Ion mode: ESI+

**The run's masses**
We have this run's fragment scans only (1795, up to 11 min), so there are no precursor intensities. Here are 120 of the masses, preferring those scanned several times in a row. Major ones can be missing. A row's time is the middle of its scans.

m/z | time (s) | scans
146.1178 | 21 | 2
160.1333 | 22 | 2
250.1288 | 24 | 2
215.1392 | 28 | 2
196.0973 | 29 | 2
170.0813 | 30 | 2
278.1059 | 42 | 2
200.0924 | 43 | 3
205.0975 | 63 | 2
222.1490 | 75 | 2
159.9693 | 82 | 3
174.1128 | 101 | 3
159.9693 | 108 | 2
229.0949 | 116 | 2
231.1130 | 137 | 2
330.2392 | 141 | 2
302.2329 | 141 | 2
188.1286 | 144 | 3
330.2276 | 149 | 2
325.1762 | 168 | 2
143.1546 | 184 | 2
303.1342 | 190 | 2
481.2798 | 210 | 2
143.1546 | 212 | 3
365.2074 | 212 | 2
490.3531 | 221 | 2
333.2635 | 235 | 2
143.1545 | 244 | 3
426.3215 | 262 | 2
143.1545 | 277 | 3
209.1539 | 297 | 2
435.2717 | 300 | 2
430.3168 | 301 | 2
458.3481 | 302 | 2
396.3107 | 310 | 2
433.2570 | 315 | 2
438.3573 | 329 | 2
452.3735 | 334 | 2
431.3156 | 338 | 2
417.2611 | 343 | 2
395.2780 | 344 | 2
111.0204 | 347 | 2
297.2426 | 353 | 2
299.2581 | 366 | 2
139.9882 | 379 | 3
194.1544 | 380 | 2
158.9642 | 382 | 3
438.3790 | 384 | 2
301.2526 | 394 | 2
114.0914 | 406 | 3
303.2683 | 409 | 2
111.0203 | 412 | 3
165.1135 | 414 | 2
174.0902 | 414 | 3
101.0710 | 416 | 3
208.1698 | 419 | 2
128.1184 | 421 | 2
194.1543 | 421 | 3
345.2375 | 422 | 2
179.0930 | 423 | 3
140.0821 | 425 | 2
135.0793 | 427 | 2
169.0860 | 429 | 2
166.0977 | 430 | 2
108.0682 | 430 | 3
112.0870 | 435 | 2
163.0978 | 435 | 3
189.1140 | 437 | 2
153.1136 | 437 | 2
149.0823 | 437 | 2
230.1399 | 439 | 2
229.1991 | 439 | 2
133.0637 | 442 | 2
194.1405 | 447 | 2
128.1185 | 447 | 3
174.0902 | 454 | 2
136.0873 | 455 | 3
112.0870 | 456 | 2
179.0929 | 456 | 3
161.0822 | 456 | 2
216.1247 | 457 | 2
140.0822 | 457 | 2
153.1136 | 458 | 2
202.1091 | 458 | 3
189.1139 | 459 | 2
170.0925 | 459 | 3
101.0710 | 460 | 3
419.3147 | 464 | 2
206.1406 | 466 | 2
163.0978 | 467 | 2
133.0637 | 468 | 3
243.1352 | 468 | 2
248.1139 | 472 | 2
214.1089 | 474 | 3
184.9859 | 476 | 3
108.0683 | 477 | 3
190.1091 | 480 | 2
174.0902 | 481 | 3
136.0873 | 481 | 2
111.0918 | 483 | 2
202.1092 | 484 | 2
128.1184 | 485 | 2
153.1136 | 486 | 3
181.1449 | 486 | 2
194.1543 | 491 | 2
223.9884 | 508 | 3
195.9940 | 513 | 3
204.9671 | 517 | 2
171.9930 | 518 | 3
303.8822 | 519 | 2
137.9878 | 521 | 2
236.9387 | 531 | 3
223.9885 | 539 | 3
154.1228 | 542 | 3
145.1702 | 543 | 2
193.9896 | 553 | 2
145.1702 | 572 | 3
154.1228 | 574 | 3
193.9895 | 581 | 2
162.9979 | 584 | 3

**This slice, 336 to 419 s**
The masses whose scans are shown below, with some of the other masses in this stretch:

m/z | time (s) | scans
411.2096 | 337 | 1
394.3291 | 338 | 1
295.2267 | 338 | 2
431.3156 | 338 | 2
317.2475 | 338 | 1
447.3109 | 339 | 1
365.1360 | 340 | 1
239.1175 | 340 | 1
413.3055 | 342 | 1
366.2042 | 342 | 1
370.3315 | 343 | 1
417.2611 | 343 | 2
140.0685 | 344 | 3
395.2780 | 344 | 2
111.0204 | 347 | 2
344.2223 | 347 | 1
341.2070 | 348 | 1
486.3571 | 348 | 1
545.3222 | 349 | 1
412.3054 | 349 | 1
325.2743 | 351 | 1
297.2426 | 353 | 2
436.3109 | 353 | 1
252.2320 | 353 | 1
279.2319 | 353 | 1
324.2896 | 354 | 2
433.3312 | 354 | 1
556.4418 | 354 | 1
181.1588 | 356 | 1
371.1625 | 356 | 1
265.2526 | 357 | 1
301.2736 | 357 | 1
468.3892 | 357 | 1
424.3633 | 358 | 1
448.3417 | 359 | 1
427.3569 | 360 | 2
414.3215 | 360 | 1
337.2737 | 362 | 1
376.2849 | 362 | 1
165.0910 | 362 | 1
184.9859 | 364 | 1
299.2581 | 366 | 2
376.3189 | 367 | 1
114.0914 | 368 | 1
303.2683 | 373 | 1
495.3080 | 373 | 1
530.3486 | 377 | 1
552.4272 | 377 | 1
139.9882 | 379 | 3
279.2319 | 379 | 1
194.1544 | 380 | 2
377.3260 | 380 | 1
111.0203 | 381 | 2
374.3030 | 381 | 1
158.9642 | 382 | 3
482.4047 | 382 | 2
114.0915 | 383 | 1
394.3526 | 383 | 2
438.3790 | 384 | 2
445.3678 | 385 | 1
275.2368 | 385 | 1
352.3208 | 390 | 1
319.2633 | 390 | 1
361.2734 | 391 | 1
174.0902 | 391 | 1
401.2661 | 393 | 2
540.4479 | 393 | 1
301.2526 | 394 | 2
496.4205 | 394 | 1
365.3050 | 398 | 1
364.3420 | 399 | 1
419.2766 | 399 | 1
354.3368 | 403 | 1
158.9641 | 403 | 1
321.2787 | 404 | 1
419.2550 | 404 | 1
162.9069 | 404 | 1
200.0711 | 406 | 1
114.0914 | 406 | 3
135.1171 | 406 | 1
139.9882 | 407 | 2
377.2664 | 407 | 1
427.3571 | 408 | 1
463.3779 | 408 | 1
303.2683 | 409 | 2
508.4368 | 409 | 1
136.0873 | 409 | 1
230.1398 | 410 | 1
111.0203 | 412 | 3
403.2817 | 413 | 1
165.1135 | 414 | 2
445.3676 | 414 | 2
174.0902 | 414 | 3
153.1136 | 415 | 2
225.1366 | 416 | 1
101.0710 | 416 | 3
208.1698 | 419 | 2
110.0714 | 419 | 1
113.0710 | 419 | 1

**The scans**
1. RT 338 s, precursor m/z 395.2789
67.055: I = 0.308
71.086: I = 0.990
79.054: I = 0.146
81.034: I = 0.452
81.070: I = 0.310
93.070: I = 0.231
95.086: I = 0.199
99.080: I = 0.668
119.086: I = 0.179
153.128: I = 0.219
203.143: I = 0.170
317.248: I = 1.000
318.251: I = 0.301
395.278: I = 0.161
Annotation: Ion formula probably C23H39O5+. This ion alone may not settle the call.
Peaks: 395.278 C23H39O5+ (precursor) | 317.248 C21H33O2+ loss of C2H6O3 | 203.143 C14H19O+ loss of C9H20O4 | 153.128 C10H17O+ | 119.086 C9H11+ | 99.080 C6H11O+ | 95.086 C7H11+ | 93.070 C7H9+ | 81.070 C6H9+ | 81.034 C5H5O+ | 79.054 C6H7+ | 71.086 C5H11+ | 67.055 C5H7+

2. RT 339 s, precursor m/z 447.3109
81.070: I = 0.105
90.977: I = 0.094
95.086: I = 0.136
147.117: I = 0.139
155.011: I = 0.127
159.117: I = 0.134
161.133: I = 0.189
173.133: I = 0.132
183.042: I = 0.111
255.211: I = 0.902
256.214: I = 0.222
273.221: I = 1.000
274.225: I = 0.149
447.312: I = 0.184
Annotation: Likely formula C27H42O5 ([M+H]+, ion C27H43O5+).
Peaks: 447.312 C27H43O5+ (precursor) | 273.221 C19H29O+ loss of C8H14O4 | 255.211 C19H27+ loss of C8H16O5 | 173.133 C13H17+ | 161.133 C12H17+ | 159.117 C12H15+ | 147.117 C11H15+ | 95.086 C7H11+ | 81.070 C6H9+

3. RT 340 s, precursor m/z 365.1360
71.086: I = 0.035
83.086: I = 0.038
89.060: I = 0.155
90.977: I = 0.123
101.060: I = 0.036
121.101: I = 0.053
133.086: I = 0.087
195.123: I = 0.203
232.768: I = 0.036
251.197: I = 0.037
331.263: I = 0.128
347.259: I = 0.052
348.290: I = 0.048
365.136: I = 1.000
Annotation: Ion formula probably C20H22NaO5+. A better scan would help confirm this.

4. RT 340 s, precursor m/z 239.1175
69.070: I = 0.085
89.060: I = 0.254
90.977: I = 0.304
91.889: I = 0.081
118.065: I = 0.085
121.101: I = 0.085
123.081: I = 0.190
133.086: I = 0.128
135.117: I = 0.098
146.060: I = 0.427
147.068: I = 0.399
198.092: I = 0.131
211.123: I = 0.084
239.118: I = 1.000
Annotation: Ion formula probably C15H15N2O+. A better scan would help confirm this.
Peaks: 239.118 C15H15N2O+ (precursor) | 211.123 C14H15N2+ loss of CO | 198.092 C13H12NO+ loss of C2H3N | 147.068 C9H9NO+• | 146.060 C9H8NO+ loss of C6H7N | 123.081 C8H11O+ loss of C7H4N2 | 118.065 C8H8N+ loss of C7H7NO | 69.070 C5H9+ loss of C10H6N2O

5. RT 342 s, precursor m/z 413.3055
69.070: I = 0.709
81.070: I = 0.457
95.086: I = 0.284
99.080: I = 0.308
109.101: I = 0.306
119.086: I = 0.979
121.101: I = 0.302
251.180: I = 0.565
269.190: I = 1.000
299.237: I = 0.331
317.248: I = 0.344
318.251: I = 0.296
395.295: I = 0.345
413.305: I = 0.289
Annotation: Ion formula C27H41O3+; adduct and structure open.
Peaks: 413.305 C27H41O3+ (precursor) | 395.295 C27H39O2+ loss of H2O | 317.248 C21H33O2+ loss of C6H8O | 299.237 C21H31O+ loss of C6H10O2 | 269.190 C19H25O+ loss of C8H16O2 | 251.180 C19H23+ loss of C8H18O3 | 121.101 C9H13+ | 119.086 C9H11+ | 109.101 C8H13+ | 99.080 C6H11O+ | 95.086 C7H11+ | 81.070 C6H9+ | 69.070 C5H9+

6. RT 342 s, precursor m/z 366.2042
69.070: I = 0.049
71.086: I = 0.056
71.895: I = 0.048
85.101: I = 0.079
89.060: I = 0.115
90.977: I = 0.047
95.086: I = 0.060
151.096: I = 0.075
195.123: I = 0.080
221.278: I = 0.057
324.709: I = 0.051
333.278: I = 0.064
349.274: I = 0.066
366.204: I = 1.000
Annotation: Ion formula C21H29NNaO3+; adduct and structure open. This ion alone may not settle the call.

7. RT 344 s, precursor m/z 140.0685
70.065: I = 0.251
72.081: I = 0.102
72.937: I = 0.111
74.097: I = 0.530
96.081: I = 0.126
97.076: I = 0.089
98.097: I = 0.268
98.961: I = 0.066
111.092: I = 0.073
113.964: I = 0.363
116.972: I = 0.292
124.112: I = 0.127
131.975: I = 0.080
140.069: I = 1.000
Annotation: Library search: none. No formula scored well. By mass alone: 72.081 C4H10N+, 70.065 C4H8N+. Possible markers: 70.065 (proline immonium).

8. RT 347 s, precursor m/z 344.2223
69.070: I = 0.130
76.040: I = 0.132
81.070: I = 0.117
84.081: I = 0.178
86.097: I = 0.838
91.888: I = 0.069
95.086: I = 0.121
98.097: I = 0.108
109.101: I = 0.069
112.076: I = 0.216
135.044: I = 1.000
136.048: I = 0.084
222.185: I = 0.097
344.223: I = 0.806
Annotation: Formula C21H29NO3, ion [M+H]+. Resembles Piperolein B (O=C(CCCCCCC=Cc1ccc2c(c1)OCO2)N1CCCCC1) but not peak for peak; possibly an isomer.
Peaks: 344.223 C21H30NO3+ (precursor) | 222.185 C14H24NO+ loss of C7H6O2 | 135.044 C8H7O2+ | 112.076 C6H10NO+ | 98.097 C6H12N+ | 86.097 C5H12N+ | 84.081 C5H10N+ | 69.070 C5H9+

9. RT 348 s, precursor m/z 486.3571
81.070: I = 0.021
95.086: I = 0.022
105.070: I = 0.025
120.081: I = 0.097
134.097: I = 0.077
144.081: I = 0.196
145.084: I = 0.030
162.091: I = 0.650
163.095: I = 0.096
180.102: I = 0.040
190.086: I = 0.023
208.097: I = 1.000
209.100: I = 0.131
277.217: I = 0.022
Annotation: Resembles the [M+H]+ spectrum of FA 19:1 amide of phenylalanine (m/z 444.3472); the precursor differs by +C2H2O. 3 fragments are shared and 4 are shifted. That gives C30H47NO4 ([M+H]+). The link is tentative.
Peaks: 208.097 C11H14NO3+ | 162.091 C10H12NO+ | 120.081 C8H10N+ | 95.086 C7H11+ | 81.070 C6H9+

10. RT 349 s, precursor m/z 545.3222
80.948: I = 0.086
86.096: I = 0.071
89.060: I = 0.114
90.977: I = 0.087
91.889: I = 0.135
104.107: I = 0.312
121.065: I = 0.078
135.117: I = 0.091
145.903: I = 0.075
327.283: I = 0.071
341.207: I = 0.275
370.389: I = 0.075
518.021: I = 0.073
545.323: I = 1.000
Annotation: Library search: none. No formula scored well. By mass alone: 135.117 C10H15+, 121.065 C8H9O+, 104.107 C5H14NO+, 89.060 C4H9O2+, 86.096 C5H12N+. Possible markers: 104.107 (choline), 89.060 (polyethylene glycol unit), 86.096 (leucine or isoleucine immonium).

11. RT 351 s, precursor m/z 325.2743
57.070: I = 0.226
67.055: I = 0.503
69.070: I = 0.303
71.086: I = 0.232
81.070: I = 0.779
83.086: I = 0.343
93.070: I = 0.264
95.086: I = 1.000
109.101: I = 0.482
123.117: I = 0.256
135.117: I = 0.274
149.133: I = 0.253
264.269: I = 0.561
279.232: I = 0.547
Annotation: Ion formula C20H37O3+; adduct and structure open.
Peaks: 279.232 C18H31O2+ loss of C2H6O | 149.133 C11H17+ loss of C9H20O3 | 135.117 C10H15+ loss of C10H22O3 | 123.117 C9H15+ | 109.101 C8H13+ | 95.086 C7H11+ | 93.070 C7H9+ | 83.086 C6H11+ | 81.070 C6H9+ | 71.086 C5H11+ | 69.070 C5H9+ | 67.055 C5H7+ | 57.070 C4H9+

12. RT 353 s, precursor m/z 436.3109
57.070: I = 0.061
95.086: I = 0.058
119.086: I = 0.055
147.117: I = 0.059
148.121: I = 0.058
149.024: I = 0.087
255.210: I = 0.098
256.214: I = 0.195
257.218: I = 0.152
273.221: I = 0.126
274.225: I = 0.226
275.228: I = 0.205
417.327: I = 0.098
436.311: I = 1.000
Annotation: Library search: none. No formula scored well. By mass alone: 147.117 C11H15+, 119.086 C9H11+, 95.086 C7H11+, 57.070 C4H9+.

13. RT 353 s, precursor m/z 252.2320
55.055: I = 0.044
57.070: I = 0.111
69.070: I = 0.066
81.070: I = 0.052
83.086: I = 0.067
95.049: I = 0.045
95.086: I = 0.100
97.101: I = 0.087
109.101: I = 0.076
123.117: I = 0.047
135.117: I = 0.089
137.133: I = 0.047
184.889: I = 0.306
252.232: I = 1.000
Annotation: Ion formula probably C16H30NO+.
Peaks: 252.232 C16H30NO+ (precursor) | 137.133 C10H17+ loss of C6H13NO | 135.117 C10H15+ loss of C6H15NO | 123.117 C9H15+ loss of C7H15NO | 109.101 C8H13+ loss of C8H17NO | 97.101 C7H13+ loss of C9H17NO | 95.086 C7H11+ loss of C9H19NO | 95.049 C6H7O+ loss of C10H23N | 83.086 C6H11+ loss of C10H19NO | 81.070 C6H9+ loss of C10H21NO | 69.070 C5H9+ loss of C11H21NO | 57.070 C4H9+ loss of C12H21NO | 55.055 C4H7+ loss of C12H23NO

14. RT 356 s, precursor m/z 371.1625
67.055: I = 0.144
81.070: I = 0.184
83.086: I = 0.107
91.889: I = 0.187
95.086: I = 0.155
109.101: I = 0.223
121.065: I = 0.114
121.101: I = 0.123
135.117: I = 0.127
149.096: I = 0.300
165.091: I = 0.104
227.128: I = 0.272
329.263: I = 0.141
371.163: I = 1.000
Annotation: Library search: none. No formula scored well. By mass alone: 149.096 C10H13O+, 135.117 C10H15+, 121.101 C9H13+, 121.065 C8H9O+, 109.101 C8H13+, 95.086 C7H11+, 83.086 C6H11+, 81.070 C6H9+, 67.055 C5H7+.

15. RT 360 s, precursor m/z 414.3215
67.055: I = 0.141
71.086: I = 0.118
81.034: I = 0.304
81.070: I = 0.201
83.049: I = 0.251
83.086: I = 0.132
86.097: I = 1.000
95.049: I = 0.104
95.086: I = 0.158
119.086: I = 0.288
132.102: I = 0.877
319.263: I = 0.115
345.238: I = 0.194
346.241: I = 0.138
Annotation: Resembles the [M+H]+ spectrum of Leu-C16:0 (CCCCCCCCCCCCCCCC(=O)NC(CC(C)C)C(=O)O, m/z 370.3316); the precursor differs by +CO2. 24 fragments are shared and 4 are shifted. Formula C23H43NO5, [M+H]+. The formula is firmer than the structure.
Peaks: 132.102 C6H14NO2+ | 119.086 C9H11+ | 95.086 C7H11+ | 86.097 C5H12N+ | 83.086 C6H11+ | 81.070 C6H9+ | 71.086 C5H11+ | 67.055 C5H7+

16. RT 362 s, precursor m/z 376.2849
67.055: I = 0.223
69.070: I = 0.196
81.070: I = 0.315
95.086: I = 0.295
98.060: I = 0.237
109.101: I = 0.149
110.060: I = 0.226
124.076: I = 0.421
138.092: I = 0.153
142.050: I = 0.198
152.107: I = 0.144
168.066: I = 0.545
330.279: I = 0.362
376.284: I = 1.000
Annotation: Ion formula C23H38NO3+; adduct and structure open.
Peaks: 376.284 C23H38NO3+ (precursor) | 330.279 C22H36NO+ loss of CH2O2 | 168.066 C8H10NO3+ | 152.107 C9H14NO+ | 142.050 C6H8NO3+ | 138.092 C8H12NO+ | 124.076 C7H10NO+ | 110.060 C6H8NO+ | 109.101 C8H13+ | 98.060 C5H8NO+ | 95.086 C7H11+ | 81.070 C6H9+ | 69.070 C5H9+ | 67.055 C5H7+

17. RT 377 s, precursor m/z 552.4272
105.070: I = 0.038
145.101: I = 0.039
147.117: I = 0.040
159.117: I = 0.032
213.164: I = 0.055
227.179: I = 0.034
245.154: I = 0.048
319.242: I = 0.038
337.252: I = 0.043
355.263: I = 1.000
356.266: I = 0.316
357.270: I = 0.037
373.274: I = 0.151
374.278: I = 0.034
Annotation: Ion formula C32H58NO6+; adduct and structure open. Some main peaks are unassigned, so the spectrum may be mixed.

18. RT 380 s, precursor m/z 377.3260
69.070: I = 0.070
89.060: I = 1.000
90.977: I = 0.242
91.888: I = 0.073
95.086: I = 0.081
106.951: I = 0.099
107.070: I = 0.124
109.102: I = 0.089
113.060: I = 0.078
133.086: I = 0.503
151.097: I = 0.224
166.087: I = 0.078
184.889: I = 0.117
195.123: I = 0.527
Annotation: Likely formula C21H44O5 ([M+H]+, ion C21H45O5+). Class: Organooxygen compounds.
Peaks: 195.123 C8H19O5+ loss of C13H26 | 151.097 C6H15O4+ | 113.060 C6H9O2+ | 109.102 C8H13+ | 107.070 C4H11O3+ | 95.086 C7H11+ | 69.070 C5H9+
Chance of each structure for C21H44O5 [M+H]+: 2-[2-[2-(2-tridecoxyethoxy)ethoxy]ethoxy]ethanol, CCCCCCCCCCCCCOCCOCCOCCOCCO: 0.46 | 2-[2-[2-[2-(11-methyldodecoxy)ethoxy]ethoxy]ethoxy]ethanol, CC(C)CCCCCCCCCCOCCOCCOCCOCCO: 0.03 | none of these: 0.51

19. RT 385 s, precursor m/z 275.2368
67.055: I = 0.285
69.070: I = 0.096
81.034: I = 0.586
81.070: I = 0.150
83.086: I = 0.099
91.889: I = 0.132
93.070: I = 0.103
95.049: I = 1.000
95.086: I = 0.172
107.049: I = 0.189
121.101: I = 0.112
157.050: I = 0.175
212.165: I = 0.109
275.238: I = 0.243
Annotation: Ion formula C19H31O+; adduct and structure open.
Peaks: 275.238 C19H31O+ (precursor) | 121.101 C9H13+ loss of C10H18O | 107.049 C7H7O+ loss of C12H24 | 95.086 C7H11+ loss of C12H20O | 95.049 C6H7O+ loss of C13H24 | 93.070 C7H9+ loss of C12H22O | 83.086 C6H11+ loss of C13H20O | 81.070 C6H9+ loss of C13H22O | 81.034 C5H5O+ loss of C14H26 | 69.070 C5H9+ | 67.055 C5H7+
Chance of each structure for C19H30O [M+H]+: C=CCCCCCCCCCCCC=Cc1ccco1 (in silico): 0.10 | none of these: 0.90

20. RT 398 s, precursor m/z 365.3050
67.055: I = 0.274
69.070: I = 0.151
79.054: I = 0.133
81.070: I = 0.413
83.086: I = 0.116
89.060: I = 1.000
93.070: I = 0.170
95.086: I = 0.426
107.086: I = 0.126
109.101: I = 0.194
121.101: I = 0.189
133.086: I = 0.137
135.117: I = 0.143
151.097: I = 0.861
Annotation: Ion formula C23H41O3+; adduct and structure open.
Peaks: 135.117 C10H15+ | 121.101 C9H13+ | 109.101 C8H13+ | 107.086 C8H11+ | 95.086 C7H11+ | 93.070 C7H9+ | 83.086 C6H11+ | 81.070 C6H9+ | 79.054 C6H7+ | 69.070 C5H9+ | 67.055 C5H7+

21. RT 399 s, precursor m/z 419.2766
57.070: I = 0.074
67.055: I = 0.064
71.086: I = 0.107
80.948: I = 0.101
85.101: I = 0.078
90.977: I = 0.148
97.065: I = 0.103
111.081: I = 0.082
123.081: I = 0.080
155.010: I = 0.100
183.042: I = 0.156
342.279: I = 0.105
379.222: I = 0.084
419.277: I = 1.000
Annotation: Ion formula C23H40NaO5+; adduct and structure open. This ion alone may not settle the call.
Peaks: 419.277 C23H40NaO5+ (precursor) | 123.081 C8H11O+ | 111.081 C7H11O+ | 97.065 C6H9O+ | 85.101 C6H13+ | 71.086 C5H11+ | 67.055 C5H7+ | 57.070 C4H9+

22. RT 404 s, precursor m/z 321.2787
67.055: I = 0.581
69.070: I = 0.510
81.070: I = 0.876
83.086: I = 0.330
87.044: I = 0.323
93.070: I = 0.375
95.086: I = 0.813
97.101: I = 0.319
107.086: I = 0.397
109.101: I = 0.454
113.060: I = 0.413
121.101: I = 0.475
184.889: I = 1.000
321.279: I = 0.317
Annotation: Ion formula C21H37O2+; adduct and structure open.
Peaks: 321.279 C21H37O2+ (precursor) | 121.101 C9H13+ | 113.060 C6H9O2+ | 109.101 C8H13+ | 107.086 C8H11+ | 97.101 C7H13+ | 95.086 C7H11+ | 93.070 C7H9+ | 87.044 C4H7O2+ | 83.086 C6H11+ | 81.070 C6H9+ | 69.070 C5H9+ | 67.055 C5H7+

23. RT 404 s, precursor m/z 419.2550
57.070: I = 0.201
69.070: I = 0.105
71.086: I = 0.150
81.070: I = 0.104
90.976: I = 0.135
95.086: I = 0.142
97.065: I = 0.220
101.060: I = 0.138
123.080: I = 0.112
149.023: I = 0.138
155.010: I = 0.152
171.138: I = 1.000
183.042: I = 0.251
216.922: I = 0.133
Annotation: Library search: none. Candidate ion formulas, none certain: C21H40O6P+, score 0.26. By mass alone: 171.138 C10H19O2+, 123.080 C8H11O+, 101.060 C5H9O2+, 97.065 C6H9O+, 95.086 C7H11+, 81.070 C6H9+, 71.086 C5H11+, 69.070 C5H9+, 57.070 C4H9+.

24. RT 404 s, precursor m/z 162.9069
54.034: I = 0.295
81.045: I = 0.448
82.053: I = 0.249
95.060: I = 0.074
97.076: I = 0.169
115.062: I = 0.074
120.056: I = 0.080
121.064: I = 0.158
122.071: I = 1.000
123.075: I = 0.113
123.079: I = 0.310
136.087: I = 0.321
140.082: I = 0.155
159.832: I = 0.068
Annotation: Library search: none. No formula scored well.

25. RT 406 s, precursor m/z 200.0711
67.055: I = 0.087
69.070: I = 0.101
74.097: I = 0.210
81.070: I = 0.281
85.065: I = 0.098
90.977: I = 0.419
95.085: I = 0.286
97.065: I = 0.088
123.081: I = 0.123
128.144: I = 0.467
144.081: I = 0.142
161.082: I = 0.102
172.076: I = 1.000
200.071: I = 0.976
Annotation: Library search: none. No formula scored well. Neutral losses: CO to 172.076. By mass alone: 144.081 C10H10N+, 123.081 C8H11O+, 67.055 C5H7+.

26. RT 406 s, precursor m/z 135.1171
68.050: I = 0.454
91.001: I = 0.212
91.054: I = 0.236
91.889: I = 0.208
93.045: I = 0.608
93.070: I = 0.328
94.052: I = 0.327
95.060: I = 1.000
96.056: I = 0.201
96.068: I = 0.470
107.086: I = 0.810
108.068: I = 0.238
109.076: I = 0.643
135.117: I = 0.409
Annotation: Ion formula C10H15+; adduct and structure open. A better scan would help confirm this. Some main peaks are unassigned, so the spectrum may be mixed.

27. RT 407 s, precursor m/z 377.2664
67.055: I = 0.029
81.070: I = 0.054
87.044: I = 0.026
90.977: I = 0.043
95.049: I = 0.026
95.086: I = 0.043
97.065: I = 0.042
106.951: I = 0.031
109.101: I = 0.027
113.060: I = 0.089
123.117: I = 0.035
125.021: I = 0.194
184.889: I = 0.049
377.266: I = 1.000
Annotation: Likely formula C21H38O4 ([M+Na]+, ion C21H38NaO4+).
Peaks: 377.266 C21H38NaO4+ (precursor) | 125.021 C4H6NaO3+ | 123.117 C9H15+ | 113.060 C6H9O2+ | 109.101 C8H13+ | 97.065 C6H9O+ | 95.086 C7H11+ | 95.049 C6H7O+ | 87.044 C4H7O2+ | 81.070 C6H9+ | 67.055 C5H7+
Chance of each structure for C21H38O4 [M+Na]+: Persenone B, CCCCCCCCCCCCCC=CC(=O)CC(O)COC(C)=O: 0.43 | none of these: 0.57

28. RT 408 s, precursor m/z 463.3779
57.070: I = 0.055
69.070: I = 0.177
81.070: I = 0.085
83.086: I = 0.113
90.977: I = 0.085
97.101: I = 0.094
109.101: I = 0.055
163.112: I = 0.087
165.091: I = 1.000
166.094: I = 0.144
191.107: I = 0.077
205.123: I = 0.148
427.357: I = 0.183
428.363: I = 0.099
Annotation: Tentatively Cc1c(C)c2c(c(C)c1O)CCC(C)(CCCC(C)CCCC(C)(O)CCCC(C)(C)O)O2 or a related isomer (C29H50O4, [M+H]+). Class: Prenol lipids.
Peaks: 427.357 C29H47O2+ loss of 2 H2O | 205.123 C13H17O2+ | 191.107 C12H15O2+ | 165.091 C10H13O2+ | 163.112 C11H15O+ | 109.101 C8H13+ | 97.101 C7H13+ | 83.086 C6H11+ | 81.070 C6H9+ | 69.070 C5H9+ | 57.070 C4H9+
Chance of each structure for C29H50O4 [M+H]+: Cc1c(C)c2c(c(C)c1O)CCC(C)(CCCC(C)CCCC(C)(O)CCCC(C)(C)O)O2: 0.39 | Cc1c(C)c2c(c(C)c1O)CCC(C)(CCCC(C)CC(O)CC(C)CCCC(C)(C)O)O2: 0.06 | none of these: 0.55

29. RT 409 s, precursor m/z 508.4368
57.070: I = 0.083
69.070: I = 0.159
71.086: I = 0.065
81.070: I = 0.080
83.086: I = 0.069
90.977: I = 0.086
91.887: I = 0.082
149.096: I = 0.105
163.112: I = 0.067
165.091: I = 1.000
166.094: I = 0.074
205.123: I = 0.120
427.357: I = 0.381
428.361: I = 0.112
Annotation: Likely formula C31H54O4 ([M+NH4]+, ion C31H58NO4+). A better scan would help confirm this.
Peaks: 427.357 C29H47O2+ | 205.123 C13H17O2+ | 165.091 C10H13O2+ | 163.112 C11H15O+ | 149.096 C10H13O+ | 83.086 C6H11+ | 81.070 C6H9+ | 71.086 C5H11+ | 69.070 C5H9+ | 57.070 C4H9+

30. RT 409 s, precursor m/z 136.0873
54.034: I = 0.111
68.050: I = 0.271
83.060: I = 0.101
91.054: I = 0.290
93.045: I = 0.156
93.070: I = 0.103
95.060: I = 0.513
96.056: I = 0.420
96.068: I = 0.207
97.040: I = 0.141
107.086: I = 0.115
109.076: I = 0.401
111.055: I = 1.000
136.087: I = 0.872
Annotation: Ion formula probably C7H10N3+.
Peaks: 136.087 C7H10N3+ (precursor) | 109.076 C6H9N2+ loss of HCN | 96.056 C4H6N3+ loss of C3H4 | 95.060 C5H7N2+ loss of C2H3N | 93.045 C5H5N2+ loss of C2H5N | 83.060 C4H7N2+ loss of C3H3N | 68.050 C4H6N+ loss of C3H4N2 | 54.034 C3H4N+ loss of C4H6N2

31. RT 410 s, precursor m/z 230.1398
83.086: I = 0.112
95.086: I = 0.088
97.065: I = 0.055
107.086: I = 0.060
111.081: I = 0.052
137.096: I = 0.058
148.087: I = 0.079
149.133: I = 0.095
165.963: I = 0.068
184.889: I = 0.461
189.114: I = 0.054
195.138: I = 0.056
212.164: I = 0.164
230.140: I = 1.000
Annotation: Ion formula probably C12H16N5+. This spectrum alone may not be enough to confirm it.

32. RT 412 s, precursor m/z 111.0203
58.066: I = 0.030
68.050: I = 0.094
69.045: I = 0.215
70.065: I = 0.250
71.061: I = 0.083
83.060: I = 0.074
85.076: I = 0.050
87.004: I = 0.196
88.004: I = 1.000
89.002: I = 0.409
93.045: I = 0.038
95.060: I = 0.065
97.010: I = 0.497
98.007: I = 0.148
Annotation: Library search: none. No formula scored well.

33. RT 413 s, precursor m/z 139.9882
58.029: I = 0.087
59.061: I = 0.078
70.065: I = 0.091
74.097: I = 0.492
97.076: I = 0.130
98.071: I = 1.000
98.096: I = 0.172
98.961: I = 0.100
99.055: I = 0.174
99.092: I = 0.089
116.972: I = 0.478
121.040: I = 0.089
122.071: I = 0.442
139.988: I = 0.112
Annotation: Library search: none. No formula scored well.

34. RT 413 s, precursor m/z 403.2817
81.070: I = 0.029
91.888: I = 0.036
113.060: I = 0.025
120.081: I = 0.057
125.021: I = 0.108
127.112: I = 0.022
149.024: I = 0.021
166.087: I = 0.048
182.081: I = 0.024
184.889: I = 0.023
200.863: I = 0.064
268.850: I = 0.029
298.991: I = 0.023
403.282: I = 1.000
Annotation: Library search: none. No formula scored well. By mass alone: 166.087 C9H12NO2+, 127.112 C8H15O+, 120.081 C8H10N+, 113.060 C6H9O2+, 81.070 C6H9+. Possible markers: 120.081 (phenylalanine immonium).

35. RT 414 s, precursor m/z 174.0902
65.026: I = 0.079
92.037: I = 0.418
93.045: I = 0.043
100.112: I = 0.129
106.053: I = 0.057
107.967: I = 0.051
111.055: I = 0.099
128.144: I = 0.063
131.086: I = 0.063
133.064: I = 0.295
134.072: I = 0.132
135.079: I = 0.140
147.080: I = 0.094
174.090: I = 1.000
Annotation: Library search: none. No formula scored well. Neutral losses: HCN to 147.080. By mass alone: 134.072 C7H8N3+, 131.086 C10H11+, 100.112 C6H14N+.

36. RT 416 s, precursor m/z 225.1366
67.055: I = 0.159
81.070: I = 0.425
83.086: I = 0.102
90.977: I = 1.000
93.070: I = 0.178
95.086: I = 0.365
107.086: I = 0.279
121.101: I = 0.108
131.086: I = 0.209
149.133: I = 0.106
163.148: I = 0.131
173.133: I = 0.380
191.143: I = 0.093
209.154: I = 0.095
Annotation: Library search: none. No formula scored well. By mass alone: 173.133 C13H17+, 149.133 C11H17+, 131.086 C10H11+, 121.101 C9H13+, 107.086 C8H11+, 95.086 C7H11+, 93.070 C7H9+, 83.086 C6H11+, 81.070 C6H9+, 67.055 C5H7+.

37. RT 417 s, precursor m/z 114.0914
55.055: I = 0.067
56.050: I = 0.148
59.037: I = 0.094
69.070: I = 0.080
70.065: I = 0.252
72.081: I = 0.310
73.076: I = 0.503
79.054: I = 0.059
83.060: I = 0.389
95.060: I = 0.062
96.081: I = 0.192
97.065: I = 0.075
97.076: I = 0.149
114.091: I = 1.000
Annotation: Likely formula C6H11NO ([M+H]+, ion C6H12NO+).
Peaks: 114.091 C6H12NO+ (precursor) | 97.065 C6H9O+ loss of NH3 | 96.081 C6H10N+ loss of H2O | 79.054 C6H7+ loss of H2O + NH3 | 72.081 C4H10N+ loss of C2H2O | 70.065 C4H8N+ loss of C2H4O | 69.070 C5H9+ loss of CH3NO | 56.050 C3H6N+ loss of C3H6O | 55.055 C4H7+ loss of C2H5NO

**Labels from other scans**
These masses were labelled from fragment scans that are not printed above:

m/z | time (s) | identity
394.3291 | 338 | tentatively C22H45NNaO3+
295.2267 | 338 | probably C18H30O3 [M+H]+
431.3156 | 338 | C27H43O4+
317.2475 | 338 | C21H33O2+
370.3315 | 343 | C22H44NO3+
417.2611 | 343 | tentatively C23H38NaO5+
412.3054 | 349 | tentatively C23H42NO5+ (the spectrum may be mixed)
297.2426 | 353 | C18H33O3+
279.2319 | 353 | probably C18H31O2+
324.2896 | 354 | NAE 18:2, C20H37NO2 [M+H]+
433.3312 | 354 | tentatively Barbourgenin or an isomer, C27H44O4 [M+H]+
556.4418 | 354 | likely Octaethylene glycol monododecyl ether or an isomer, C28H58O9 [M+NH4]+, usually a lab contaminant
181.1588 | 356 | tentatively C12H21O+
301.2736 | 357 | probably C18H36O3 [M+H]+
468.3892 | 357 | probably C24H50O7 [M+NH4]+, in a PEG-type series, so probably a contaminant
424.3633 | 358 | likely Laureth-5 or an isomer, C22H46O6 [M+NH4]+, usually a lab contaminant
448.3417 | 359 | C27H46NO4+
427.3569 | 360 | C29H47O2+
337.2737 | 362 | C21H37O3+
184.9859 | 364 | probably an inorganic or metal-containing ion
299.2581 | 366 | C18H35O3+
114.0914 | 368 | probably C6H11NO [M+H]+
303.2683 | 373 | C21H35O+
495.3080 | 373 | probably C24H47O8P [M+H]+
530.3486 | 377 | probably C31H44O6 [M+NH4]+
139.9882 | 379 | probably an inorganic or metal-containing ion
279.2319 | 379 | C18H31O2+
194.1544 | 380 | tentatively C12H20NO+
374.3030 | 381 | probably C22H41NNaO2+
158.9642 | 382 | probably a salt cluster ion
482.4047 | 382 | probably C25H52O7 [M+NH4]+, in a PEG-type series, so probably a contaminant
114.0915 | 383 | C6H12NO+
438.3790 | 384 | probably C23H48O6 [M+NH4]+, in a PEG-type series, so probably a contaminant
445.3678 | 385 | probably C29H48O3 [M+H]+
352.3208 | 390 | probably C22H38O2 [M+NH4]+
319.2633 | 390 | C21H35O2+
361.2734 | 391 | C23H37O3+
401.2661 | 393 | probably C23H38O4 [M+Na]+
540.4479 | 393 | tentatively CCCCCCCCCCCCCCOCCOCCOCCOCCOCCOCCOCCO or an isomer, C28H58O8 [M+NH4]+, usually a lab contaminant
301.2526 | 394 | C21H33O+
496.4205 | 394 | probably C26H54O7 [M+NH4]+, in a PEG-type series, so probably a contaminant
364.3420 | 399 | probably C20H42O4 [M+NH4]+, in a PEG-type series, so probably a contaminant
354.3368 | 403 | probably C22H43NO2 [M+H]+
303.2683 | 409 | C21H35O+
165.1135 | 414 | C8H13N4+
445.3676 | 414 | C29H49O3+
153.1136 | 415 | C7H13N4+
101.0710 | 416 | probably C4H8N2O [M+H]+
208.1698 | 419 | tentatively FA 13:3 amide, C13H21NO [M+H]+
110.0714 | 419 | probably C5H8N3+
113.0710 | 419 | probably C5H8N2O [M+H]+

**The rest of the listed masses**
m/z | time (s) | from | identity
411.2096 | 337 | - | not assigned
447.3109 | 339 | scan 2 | probably C27H42O5 [M+H]+
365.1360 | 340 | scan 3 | tentatively C20H22NaO5+
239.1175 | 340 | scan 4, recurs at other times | tentatively C15H15N2O+ (perhaps background, or a peak's tail)
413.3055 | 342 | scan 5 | C27H41O3+
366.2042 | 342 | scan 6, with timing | probably [M+Na]+ of the molecule that gives 344.2223 (tentatively Piperolein B or an isomer)
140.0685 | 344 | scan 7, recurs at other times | not assigned (perhaps background, or a peak's tail)
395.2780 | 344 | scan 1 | tentatively C23H39O5+
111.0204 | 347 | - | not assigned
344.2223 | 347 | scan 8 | tentatively Piperolein B or an isomer, C21H29NO3 [M+H]+
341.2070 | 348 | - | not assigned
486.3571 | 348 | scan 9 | probably C30H47NO4 [M+H]+
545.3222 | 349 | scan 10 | not assigned
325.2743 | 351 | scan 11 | C20H37O3+
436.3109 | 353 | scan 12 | not assigned
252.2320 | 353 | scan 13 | tentatively C16H30NO+
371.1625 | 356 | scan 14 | not assigned
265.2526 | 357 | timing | probably [M+H-2H2O]+ of the molecule that gives 301.2736 (C18H36O3)
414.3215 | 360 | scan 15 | probably C23H43NO5 [M+H]+
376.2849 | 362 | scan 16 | C23H38NO3+
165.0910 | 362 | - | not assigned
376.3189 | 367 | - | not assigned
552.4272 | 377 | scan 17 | probably C32H58NO6+ (the spectrum may be mixed)
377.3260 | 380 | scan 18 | probably C21H44O5 [M+H]+
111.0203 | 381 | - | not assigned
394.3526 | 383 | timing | probably [M+NH4]+ of the molecule that gives 377.3260 (C21H44O5)
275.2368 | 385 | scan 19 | C19H31O+
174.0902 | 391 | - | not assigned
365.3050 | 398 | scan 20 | C23H41O3+
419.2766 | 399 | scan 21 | probably C23H40NaO5+
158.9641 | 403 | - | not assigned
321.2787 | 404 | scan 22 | C21H37O2+
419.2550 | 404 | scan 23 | not assigned
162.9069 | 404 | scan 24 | not assigned
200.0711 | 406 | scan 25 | not assigned
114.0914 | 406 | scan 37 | probably C6H11NO [M+H]+
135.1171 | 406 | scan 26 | probably C10H15+ (the spectrum may be mixed)
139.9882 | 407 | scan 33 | not assigned
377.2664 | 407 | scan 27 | probably C21H38O4 [M+Na]+
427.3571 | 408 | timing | probably [M+H-2H2O]+ of the molecule that gives 463.3779 (C29H50O4)
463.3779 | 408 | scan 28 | tentatively Cc1c(C)c2c(c(C)c1O)CCC(C)(CCCC(C)CCCC(C)(O)CCCC(C)(C)O)O2 or an isomer, C29H50O4 [M+H]+
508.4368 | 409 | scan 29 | probably C31H54O4 [M+NH4]+
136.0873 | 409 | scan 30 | tentatively C7H10N3+
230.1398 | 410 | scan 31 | tentatively C12H16N5+
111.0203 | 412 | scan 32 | not assigned
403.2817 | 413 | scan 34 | not assigned
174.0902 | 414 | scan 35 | not assigned
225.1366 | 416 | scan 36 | not assigned

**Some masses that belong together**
- At 347 s, 2 masses probably come from one molecule, tentatively Piperolein B or an isomer (C21H29NO3): 344.2223 [M+H]+ and 366.2042 [M+Na]+.
- At 357 s, 2 masses probably come from one molecule, C18H36O3: 301.2736 [M+H]+ and 265.2526 [M+H-2H2O]+.
- At 380 s, 2 masses probably come from one molecule, C21H44O5: 377.3260 [M+H]+ and 394.3526 [M+NH4]+.
- At 408 s, 2 masses probably come from one molecule, tentatively Cc1c(C)c2c(c(C)c1O)CCC(C)(CCCC(C)CCCC(C)(O)CCCC(C)(C)O)O2 or an isomer (C29H50O4): 463.3779 [M+H]+ and 427.3571 [M+H-2H2O]+.